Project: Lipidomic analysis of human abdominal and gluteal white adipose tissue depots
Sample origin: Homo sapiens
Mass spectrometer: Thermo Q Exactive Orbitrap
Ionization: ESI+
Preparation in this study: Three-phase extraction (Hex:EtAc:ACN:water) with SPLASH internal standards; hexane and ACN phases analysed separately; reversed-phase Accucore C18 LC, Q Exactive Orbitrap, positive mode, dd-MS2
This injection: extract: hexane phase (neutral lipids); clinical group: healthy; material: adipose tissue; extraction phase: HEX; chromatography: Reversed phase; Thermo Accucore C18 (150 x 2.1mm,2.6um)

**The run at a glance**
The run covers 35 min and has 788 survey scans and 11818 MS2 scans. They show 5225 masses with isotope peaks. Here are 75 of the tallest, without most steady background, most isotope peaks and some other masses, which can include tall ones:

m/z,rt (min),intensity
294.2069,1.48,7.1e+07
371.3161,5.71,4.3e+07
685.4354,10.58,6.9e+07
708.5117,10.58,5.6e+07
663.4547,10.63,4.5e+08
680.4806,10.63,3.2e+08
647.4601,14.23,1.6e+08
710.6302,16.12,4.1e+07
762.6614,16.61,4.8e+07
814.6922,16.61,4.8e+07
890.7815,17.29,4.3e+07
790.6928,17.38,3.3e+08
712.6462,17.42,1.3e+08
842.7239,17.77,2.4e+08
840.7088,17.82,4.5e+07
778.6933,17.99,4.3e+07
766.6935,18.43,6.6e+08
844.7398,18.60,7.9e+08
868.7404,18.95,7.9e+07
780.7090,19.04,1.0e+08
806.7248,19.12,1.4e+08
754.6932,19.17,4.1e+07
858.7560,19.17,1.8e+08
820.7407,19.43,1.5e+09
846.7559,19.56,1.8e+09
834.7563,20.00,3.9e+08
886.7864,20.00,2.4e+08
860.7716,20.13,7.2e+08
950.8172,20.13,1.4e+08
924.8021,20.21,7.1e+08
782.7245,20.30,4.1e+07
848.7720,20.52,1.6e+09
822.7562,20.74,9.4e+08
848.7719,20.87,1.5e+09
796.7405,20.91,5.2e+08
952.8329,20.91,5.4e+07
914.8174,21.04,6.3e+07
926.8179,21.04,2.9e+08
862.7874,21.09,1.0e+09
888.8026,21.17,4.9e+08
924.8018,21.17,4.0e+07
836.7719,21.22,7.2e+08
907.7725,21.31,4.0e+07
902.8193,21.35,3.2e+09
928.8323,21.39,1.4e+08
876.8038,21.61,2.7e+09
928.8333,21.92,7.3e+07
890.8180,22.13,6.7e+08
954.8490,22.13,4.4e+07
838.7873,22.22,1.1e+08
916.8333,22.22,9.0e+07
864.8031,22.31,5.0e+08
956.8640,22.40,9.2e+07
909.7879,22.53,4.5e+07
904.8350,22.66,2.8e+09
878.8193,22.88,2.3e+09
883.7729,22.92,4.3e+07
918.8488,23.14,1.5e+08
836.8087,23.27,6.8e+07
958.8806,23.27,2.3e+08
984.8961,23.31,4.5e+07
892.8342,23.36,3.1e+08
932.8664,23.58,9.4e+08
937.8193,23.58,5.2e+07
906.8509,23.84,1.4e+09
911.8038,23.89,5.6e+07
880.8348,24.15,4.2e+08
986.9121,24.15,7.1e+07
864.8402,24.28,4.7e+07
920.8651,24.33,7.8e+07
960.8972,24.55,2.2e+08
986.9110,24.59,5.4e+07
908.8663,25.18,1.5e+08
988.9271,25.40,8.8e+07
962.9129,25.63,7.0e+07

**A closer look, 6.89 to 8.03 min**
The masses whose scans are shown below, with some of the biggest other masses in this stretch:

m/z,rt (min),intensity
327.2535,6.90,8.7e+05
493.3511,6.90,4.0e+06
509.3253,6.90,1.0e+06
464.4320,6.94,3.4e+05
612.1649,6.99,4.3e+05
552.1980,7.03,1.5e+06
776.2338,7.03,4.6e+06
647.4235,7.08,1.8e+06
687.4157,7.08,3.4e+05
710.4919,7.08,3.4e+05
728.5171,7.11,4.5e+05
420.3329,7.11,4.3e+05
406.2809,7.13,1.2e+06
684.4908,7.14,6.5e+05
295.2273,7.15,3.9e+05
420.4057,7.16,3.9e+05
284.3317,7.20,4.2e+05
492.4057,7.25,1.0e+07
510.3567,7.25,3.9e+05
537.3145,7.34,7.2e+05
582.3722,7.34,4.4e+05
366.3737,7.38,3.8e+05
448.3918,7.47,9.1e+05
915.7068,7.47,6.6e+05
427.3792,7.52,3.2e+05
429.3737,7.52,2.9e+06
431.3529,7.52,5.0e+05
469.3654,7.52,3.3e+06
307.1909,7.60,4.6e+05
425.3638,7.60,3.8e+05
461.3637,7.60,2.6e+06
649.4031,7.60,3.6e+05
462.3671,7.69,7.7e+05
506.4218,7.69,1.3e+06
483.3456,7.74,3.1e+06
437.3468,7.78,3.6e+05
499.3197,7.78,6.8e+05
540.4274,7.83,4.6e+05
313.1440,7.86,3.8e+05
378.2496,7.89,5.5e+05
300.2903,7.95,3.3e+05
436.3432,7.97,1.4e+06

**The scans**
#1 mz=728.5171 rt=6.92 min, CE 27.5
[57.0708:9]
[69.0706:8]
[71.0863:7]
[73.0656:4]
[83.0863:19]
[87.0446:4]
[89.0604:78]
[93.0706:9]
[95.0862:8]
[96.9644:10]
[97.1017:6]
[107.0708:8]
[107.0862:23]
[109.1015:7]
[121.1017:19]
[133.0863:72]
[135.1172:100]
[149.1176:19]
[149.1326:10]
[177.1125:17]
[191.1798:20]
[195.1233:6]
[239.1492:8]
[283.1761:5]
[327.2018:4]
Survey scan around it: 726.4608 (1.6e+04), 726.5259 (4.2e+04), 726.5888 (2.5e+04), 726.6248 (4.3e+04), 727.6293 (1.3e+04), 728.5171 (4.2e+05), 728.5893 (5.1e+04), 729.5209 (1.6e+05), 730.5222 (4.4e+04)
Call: Best ion formula, uncertain: C36H74NO13+. This spectrum alone may not be enough to confirm it. Estimated probability 0.81.
Possible structures for C36H70O13 [M+NH4]+ (probability): CCCCCCCCCC(=O)OCCOCCOCCOCCOCCOCCOCCOCCOCCOCCOC(=O)CCCCC: 12%; CCCCC(CC)C(=O)OCCOCCOCCOCCOCCOCCOCCOCCOCCOCCOC(=O)C(CC)CCCC: 8%; CCCCCCCC(=O)OCCOCCOCCOCCOCCOCCOCCOCCOCCOCCOC(=O)C(CC)CCCC: 4%; not listed: 76%
Peak assignments: 57.0708 = C4H9+; 69.0706 = C5H9+; 71.0863 = C5H11+; 73.0656 = C4H9O+; 83.0863 = C6H11+; 87.0446 = C4H7O2+; 89.0604 = C4H9O2+; 93.0706 = C7H9+; 95.0862 = C7H11+; 97.1017 = C7H13+; 107.0708 = C4H11O3+; 107.0862 = C8H11+; 109.1015 = C8H13+; 133.0863 = C6H13O3+; 177.1125 = C8H17O4+; 191.1798 = C14H23+; 195.1233 = C8H19O5+; 239.1492 = C10H23O6+; 283.1761 = C12H27O7+; 327.2018 = C14H31O8+

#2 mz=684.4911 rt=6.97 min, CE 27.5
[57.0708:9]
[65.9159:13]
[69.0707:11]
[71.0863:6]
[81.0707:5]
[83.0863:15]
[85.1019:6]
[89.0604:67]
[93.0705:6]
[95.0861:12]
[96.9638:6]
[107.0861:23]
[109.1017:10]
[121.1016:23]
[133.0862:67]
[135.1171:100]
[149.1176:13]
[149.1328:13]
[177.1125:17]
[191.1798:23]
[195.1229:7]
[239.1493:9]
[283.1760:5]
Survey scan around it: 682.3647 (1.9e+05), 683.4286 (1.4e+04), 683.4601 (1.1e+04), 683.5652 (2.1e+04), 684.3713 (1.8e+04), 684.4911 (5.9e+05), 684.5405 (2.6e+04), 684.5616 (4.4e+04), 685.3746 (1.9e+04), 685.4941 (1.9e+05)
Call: Best ion formula, uncertain: C34H70NO12+. Estimated probability 0.70.
Possible structures for C34H66O12 [M+NH4]+ (probability): CC(C)CC(C)(C#CC(C)(CC(C)C)OCCOCCOCCOCCOCCO)OCCOCCOCCOCCOCCO: 35%; not listed: 65%
Peak assignments: 57.0708 = C4H9+; 69.0707 = C5H9+; 71.0863 = C5H11+; 81.0707 = C6H9+; 83.0863 = C6H11+; 85.1019 = C6H13+; 89.0604 = C4H9O2+; 93.0705 = C7H9+; 95.0861 = C7H11+; 107.0861 = C8H11+; 109.1017 = C8H13+; 133.0862 = C6H13O3+; 177.1125 = C8H17O4+; 191.1798 = C14H23+; 195.1229 = C8H19O5+; 239.1493 = C10H23O6+; 283.1760 = C12H27O7+

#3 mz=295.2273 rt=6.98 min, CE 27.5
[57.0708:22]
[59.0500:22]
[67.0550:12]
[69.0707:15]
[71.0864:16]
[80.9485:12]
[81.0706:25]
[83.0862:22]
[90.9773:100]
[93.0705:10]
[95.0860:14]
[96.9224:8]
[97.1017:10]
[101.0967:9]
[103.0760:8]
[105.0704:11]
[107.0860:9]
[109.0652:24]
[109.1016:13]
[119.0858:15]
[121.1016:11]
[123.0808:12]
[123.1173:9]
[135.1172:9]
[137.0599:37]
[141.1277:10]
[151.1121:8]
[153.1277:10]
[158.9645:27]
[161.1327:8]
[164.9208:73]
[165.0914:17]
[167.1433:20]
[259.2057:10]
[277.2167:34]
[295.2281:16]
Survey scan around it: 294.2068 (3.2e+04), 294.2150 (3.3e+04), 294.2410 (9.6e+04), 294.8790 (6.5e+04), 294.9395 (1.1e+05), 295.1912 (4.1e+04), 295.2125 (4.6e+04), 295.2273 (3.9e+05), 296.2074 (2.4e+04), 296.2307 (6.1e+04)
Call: Ion formula C18H31O3+; adduct and structure open. Estimated probability 0.99.
Peak assignments: 57.0708 = C4H9+; 59.0500 = C3H7O+; 67.0550 = C5H7+; 69.0707 = C5H9+; 71.0864 = C5H11+; 81.0706 = C6H9+; 83.0862 = C6H11+; 93.0705 = C7H9+; 95.0860 = C7H11+; 97.1017 = C7H13+; 101.0967 = C6H13O+; 103.0760 = C5H11O2+; 105.0704 = C8H9+; 107.0860 = C8H11+; 109.0652 = C7H9O+; 109.1016 = C8H13+; 119.0858 = C9H11+; 123.0808 = C8H11O+; 137.0599 = C8H9O2+; 141.1277 = C9H17O+; 151.1121 = C10H15O+; 153.1277 = C10H17O+; 161.1327 = C12H17+; 165.0914 = C10H13O2+; 167.1433 = C11H19O+; 277.2167 = C18H29O2+ loss of H2O; 295.2281 = C18H31O3+ precursor

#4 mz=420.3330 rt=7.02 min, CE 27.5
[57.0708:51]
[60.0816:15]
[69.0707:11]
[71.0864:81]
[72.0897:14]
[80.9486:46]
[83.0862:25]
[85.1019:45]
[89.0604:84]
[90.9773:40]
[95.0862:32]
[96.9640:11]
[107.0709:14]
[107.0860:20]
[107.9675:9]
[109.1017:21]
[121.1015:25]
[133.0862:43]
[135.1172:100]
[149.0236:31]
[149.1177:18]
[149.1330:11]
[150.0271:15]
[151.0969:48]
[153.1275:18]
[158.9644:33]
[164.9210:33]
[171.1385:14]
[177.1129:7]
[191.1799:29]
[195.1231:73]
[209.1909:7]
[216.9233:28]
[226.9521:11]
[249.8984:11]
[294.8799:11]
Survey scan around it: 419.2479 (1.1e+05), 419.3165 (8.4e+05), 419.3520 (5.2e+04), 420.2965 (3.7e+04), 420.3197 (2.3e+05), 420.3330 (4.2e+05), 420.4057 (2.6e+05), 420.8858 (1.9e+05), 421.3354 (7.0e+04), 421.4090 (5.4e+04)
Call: Best ion formula, uncertain: C22H46NO6+. Estimated probability 0.62. The spectrum may be mixed.
Peak assignments: 57.0708 = C4H9+; 69.0707 = C5H9+; 71.0864 = C5H11+; 83.0862 = C6H11+; 85.1019 = C6H13+; 95.0862 = C7H11+; 107.0709 = C4H11O3+; 107.0860 = C8H11+; 109.1017 = C8H13+; 151.0969 = C6H15O4+; 153.1275 = C10H17O+; 171.1385 = C10H19O2+; 191.1799 = C14H23+; 195.1231 = C8H19O5+; 209.1909 = C14H25O+

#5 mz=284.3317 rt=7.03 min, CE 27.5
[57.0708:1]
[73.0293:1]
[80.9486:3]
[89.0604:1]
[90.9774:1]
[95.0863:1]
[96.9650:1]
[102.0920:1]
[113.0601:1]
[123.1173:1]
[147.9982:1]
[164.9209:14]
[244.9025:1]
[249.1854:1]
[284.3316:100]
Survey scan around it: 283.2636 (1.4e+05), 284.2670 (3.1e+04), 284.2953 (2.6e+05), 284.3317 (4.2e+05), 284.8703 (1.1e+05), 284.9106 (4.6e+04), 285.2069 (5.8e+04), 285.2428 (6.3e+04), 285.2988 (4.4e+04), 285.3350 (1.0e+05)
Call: Fragments with one fitting formula: 57.0708 C4H9+. The spectrum may be mixed.

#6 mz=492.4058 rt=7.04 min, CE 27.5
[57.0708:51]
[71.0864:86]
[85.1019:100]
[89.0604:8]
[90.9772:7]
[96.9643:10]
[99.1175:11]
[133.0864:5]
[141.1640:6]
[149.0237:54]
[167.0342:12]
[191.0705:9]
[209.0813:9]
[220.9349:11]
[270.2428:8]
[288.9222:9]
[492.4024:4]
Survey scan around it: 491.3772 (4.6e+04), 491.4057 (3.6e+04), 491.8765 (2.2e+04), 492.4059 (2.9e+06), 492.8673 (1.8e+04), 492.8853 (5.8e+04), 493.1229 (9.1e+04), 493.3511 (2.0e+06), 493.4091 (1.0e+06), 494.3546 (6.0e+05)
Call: Likely formula C30H50O4 ([M+NH4]+, ion C30H54NO4+). Estimated probability 0.72. Class: Benzene and substituted derivatives.
Peak assignments: 57.0708 = C4H9+; 71.0864 = C5H11+; 85.1019 = C6H13+; 99.1175 = C7H15+; 141.1640 = C10H21+; 149.0237 = C8H5O3+; 167.0342 = C8H7O4+; 191.0705 = C11H11O3+; 209.0813 = C11H13O4+; 492.4024 = C30H54NO4+ precursor

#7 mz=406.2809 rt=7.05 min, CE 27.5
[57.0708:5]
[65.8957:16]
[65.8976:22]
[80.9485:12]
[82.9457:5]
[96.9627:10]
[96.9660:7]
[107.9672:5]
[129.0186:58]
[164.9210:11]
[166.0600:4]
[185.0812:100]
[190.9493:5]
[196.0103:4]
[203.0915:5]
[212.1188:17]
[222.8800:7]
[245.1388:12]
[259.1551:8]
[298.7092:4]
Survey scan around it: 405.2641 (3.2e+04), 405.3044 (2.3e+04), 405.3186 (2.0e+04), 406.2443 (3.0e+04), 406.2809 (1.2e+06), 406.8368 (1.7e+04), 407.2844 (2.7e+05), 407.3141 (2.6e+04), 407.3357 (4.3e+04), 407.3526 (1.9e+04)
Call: Likely formula C20H36O7 ([M+NH4]+, ion C20H40NO7+). This scan alone may not settle the call. Estimated probability 0.89.
Possible structures for C20H36O7 [M+NH4]+ (probability): CCCCCCOC(=O)C(O)(CC(=O)OCCCC)CC(=O)OCCCC: 16%; CCCCCCOC(=O)CC(O)(CC(=O)OCCCC)C(=O)OCCCC (in silico): 9%; not listed: 75%
Peak assignments: 57.0708 = C4H9+; 129.0186 = C5H5O4+; 185.0812 = C9H13O4+; 203.0915 = C9H15O5+; 245.1388 = C12H21O5+; 259.1551 = C13H23O5+

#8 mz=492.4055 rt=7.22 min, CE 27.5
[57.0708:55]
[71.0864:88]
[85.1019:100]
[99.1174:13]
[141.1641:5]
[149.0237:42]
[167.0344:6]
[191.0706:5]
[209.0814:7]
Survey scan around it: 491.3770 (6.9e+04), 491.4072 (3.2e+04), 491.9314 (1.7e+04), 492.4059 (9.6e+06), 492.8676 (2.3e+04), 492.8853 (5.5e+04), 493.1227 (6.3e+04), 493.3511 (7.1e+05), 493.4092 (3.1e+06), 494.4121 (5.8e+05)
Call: Likely formula C30H50O4 ([M+NH4]+, ion C30H54NO4+). Estimated probability 0.93. Class: Benzene and substituted derivatives.
Possible structures for C30H50O4 [M+NH4]+ (probability): Diundecyl phthalate, CCCCCCCCCCCOC(=O)c1ccccc1C(=O)OCCCCCCCCCCC: 15%; bis(9-methyldecyl) benzene-1,2-dicarboxylate, CC(C)CCCCCCCCOC(=O)c1ccccc1C(=O)OCCCCCCCCC(C)C: 11%; 1-O-decyl 2-O-dodecyl benzene-1,2-dicarboxylate, CCCCCCCCCCCCOC(=O)c1ccccc1C(=O)OCCCCCCCCCC: 4%; not listed: 70%
Peak assignments: 57.0708 = C4H9+; 71.0864 = C5H11+; 85.1019 = C6H13+; 99.1174 = C7H15+; 141.1641 = C10H21+; 149.0237 = C8H5O3+; 167.0344 = C8H7O4+; 191.0706 = C11H11O3+; 209.0814 = C11H13O4+

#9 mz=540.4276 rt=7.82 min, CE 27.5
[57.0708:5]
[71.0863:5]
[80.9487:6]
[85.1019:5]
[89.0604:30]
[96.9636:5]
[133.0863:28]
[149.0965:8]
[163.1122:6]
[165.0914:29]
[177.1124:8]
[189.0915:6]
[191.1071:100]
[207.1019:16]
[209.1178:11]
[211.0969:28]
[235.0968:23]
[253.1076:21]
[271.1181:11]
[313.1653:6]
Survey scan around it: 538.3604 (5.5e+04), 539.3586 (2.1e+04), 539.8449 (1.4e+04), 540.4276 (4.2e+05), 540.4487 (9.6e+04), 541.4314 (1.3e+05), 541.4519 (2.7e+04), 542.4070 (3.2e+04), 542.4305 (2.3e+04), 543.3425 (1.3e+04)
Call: Best ion formula, uncertain: C31H58NO6+. This spectrum alone may not be enough to confirm it. Estimated probability 0.71.
Peak assignments: 57.0708 = C4H9+; 71.0863 = C5H11+; 85.1019 = C6H13+; 149.0965 = C10H13O+; 163.1122 = C11H15O+; 165.0914 = C10H13O2+; 189.0915 = C12H13O2+; 191.1071 = C12H15O2+; 207.1019 = C12H15O3+; 209.1178 = C12H17O3+; 211.0969 = C11H15O4+; 235.0968 = C13H15O4+; 253.1076 = C13H17O5+; 271.1181 = C13H19O6+; 313.1653 = C16H25O6+

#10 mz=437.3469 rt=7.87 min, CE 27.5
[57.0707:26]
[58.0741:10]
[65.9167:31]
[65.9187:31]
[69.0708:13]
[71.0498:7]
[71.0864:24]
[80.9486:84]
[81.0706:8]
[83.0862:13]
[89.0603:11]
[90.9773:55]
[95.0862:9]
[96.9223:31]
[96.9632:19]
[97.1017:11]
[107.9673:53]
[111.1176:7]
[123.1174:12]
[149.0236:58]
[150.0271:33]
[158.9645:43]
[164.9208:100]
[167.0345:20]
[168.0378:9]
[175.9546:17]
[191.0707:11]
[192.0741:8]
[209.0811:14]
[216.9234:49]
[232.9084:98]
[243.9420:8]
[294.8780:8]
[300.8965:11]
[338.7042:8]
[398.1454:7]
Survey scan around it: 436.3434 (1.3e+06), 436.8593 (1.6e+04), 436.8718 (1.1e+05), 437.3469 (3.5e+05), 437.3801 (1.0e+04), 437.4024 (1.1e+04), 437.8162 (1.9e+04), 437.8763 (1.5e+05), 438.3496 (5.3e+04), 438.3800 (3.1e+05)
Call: Ion formula C26H46NO4+; adduct and structure open. The selected precursor is its M+1 isotope peak.

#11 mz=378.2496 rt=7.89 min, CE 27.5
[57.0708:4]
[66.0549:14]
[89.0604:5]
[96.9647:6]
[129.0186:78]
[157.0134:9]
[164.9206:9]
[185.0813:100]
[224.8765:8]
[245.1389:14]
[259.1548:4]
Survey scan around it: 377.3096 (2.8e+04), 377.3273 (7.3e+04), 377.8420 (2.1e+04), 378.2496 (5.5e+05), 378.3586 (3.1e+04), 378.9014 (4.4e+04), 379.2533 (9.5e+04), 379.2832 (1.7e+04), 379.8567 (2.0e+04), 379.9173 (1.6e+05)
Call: [M+NH4]+ of C18H32O7, probably Tributyl citrate, CCCCOC(=O)CC(O)(CC(=O)OCCCC)C(=O)OCCCC. Estimated probability 0.72. Class: Carboxylic acids and derivatives.
Possible structures for C18H32O7 [M+NH4]+ (probability): Tributyl citrate, CCCCOC(=O)CC(O)(CC(=O)OCCCC)C(=O)OCCCC: 72%; tris(2-methylpropyl) 2-hydroxypropane-1,2,3-tricarboxylate, CC(C)COC(=O)CC(O)(CC(=O)OCC(C)C)C(=O)OCC(C)C: 5%; dibutyl 2-(1-butylperoxyethenyl)-2-hydroxybutanedioate, C=C(OOCCCC)C(O)(CC(=O)OCCCC)C(=O)OCCCC: 3%; not listed: 20%
Peak assignments: 57.0708 = C4H9+ (*CCCC); 89.0604 = C4H9O2+; 129.0186 = C5H5O4+; 157.0134 = C6H5O5+; 185.0813 = C9H13O4+; 245.1389 = C12H21O5+ (*C(O)(CC(=O)OCCCC)C(=O)OCCCC); 259.1548 = C13H23O5+

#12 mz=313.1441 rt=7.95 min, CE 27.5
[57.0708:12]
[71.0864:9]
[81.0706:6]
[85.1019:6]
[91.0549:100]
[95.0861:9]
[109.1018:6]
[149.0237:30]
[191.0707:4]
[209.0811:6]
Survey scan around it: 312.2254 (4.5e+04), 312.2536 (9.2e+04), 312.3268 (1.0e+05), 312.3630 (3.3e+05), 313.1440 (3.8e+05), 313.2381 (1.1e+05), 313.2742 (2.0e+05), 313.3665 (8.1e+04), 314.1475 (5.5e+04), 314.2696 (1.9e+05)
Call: Likely Benzyl butyl phthalate, CCCCOC(=O)c1ccccc1C(=O)OCc1ccccc1 or a close isomer (C19H20O4, [M+H]+). Estimated probability 0.89. Class: Benzene and substituted derivatives. The spectrum may be mixed.
Peak assignments: 57.0708 = C4H9+; 71.0864 = C5H11+; 81.0706 = C6H9+; 85.1019 = C6H13+; 91.0549 = C7H7+; 95.0861 = C7H11+; 109.1018 = C8H13+; 149.0237 = C8H5O3+; 191.0707 = C11H11O3+; 209.0811 = C11H13O4+

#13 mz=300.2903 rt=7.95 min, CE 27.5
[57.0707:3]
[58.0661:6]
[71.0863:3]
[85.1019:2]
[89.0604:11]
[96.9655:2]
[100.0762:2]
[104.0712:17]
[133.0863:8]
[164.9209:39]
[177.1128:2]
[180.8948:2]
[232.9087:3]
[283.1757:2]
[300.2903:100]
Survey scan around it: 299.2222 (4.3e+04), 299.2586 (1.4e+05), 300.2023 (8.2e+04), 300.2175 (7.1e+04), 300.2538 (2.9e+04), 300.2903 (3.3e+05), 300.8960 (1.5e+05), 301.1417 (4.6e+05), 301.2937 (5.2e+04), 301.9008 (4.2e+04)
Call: Ion formula C18H38NO2+; adduct and structure open.

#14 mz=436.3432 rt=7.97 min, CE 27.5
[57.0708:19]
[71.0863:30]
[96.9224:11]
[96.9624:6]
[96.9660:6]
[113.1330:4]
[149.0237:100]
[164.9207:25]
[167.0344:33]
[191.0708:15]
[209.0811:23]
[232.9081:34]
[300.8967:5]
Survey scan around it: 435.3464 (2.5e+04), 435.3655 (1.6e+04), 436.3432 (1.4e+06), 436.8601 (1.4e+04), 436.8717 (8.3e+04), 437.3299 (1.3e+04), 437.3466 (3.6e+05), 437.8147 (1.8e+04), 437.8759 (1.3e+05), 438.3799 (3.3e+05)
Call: [M+NH4]+ of C26H42O4; a weak lead is Diisononyl phthalate, CC(C)CCCCCCOC(=O)c1ccccc1C(=O)OCCCCCCC(C)C or something close to it. Estimated probability 0.68. Class: Benzene and substituted derivatives.
Possible structures for C26H42O4 [M+NH4]+ (probability): Diisononyl phthalate, CC(C)CCCCCCOC(=O)c1ccccc1C(=O)OCCCCCCC(C)C: 27%; 3-O-pentadecyl 1-O-propyl benzene-1,3-dicarboxylate, CCCCCCCCCCCCCCCOC(=O)c1cccc(C(=O)OCCC)c1: 3%; Dinonyl phthalate, CCCCCCCCCOC(=O)c1ccccc1C(=O)OCCCCCCCCC: 3%; Octyl decyl phthalate, CCCCCCCCCCOC(=O)c1ccccc1C(=O)OCCCCCCCC: 3%; not listed: 64%
Peak assignments: 57.0708 = C4H9+; 71.0863 = C5H11+; 113.1330 = C8H17+; 149.0237 = C8H5O3+; 167.0344 = C8H7O4+; 191.0708 = C11H11O3+; 209.0811 = C11H13O4+

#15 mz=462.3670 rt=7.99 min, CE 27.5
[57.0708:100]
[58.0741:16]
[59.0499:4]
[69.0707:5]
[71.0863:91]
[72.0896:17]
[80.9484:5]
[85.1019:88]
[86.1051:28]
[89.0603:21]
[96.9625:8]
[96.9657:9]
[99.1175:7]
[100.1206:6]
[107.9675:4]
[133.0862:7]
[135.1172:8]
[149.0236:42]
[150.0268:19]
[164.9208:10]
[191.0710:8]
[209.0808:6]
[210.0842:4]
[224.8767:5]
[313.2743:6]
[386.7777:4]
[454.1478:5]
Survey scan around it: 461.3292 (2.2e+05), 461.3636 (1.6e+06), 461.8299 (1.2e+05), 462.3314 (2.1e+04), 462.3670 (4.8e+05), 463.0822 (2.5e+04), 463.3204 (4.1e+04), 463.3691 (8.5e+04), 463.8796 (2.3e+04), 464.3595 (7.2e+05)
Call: Best ion formula, uncertain: C29H49O4+. The selected precursor is its M+1 isotope peak. Estimated probability 0.71.

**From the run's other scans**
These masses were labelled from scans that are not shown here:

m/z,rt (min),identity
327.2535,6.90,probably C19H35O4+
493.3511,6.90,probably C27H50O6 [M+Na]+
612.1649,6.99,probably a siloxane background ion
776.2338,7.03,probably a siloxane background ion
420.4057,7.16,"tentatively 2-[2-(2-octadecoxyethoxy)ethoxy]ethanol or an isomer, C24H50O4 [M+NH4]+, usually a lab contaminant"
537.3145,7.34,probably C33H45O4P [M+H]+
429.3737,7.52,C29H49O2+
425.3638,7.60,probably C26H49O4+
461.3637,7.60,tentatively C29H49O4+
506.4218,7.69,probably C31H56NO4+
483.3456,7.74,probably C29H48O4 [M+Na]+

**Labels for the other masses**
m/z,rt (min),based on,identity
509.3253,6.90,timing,probably [M+K]+ of the molecule that gives 493.3511 (C27H50O6)
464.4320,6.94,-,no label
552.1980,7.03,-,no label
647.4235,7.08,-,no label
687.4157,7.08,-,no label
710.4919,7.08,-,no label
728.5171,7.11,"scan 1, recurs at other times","tentatively C36H74NO13+ (perhaps background, or a peak's tail)"
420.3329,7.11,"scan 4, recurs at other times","tentatively C22H46NO6+ (the spectrum may be mixed) (perhaps background, or a peak's tail)"
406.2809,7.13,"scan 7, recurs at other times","probably C20H36O7 [M+NH4]+ (perhaps background, or a peak's tail)"
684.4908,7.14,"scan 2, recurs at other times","tentatively C34H70NO12+ (perhaps background, or a peak's tail)"
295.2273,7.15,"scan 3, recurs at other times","C18H31O3+ (perhaps background, or a peak's tail)"
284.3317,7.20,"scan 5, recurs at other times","no label (perhaps background, or a peak's tail)"
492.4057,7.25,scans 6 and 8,probably C30H50O4 [M+NH4]+
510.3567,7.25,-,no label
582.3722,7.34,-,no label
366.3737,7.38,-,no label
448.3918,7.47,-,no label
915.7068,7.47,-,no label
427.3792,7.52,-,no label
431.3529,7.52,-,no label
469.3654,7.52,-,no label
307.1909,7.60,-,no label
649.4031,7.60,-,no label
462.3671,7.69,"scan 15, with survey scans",probably an isotope peak of 461.3637
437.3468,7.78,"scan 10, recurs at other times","perhaps an isotope peak of C26H46NO4+ (perhaps background, or a peak's tail)"
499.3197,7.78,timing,probably [M+K]+ of the molecule that gives 483.3456 (C29H48O4)
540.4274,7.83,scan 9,tentatively C31H58NO6+
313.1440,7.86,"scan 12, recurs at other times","likely Benzyl butyl phthalate or an isomer, C19H20O4 [M+H]+ (the spectrum may be mixed), usually a lab contaminant (perhaps background, or a peak's tail)"
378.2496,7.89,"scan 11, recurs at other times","likely Tributyl citrate, C18H32O7 [M+NH4]+, usually a lab contaminant (perhaps background, or a peak's tail)"
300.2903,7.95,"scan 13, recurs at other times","probably C18H38NO2+ (perhaps background, or a peak's tail)"
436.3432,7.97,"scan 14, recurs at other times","tentatively Diisononyl phthalate or an isomer, C26H42O4 [M+NH4]+, usually a lab contaminant (perhaps background, or a peak's tail)"

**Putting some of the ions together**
- At 6.90 min, 2 masses probably come from one molecule, C27H50O6: 493.3511 [M+Na]+ and 509.3253 [M+K]+.
- At 7.74 min, 2 masses probably come from one molecule, C29H48O4: 483.3456 [M+Na]+ and 499.3197 [M+K]+.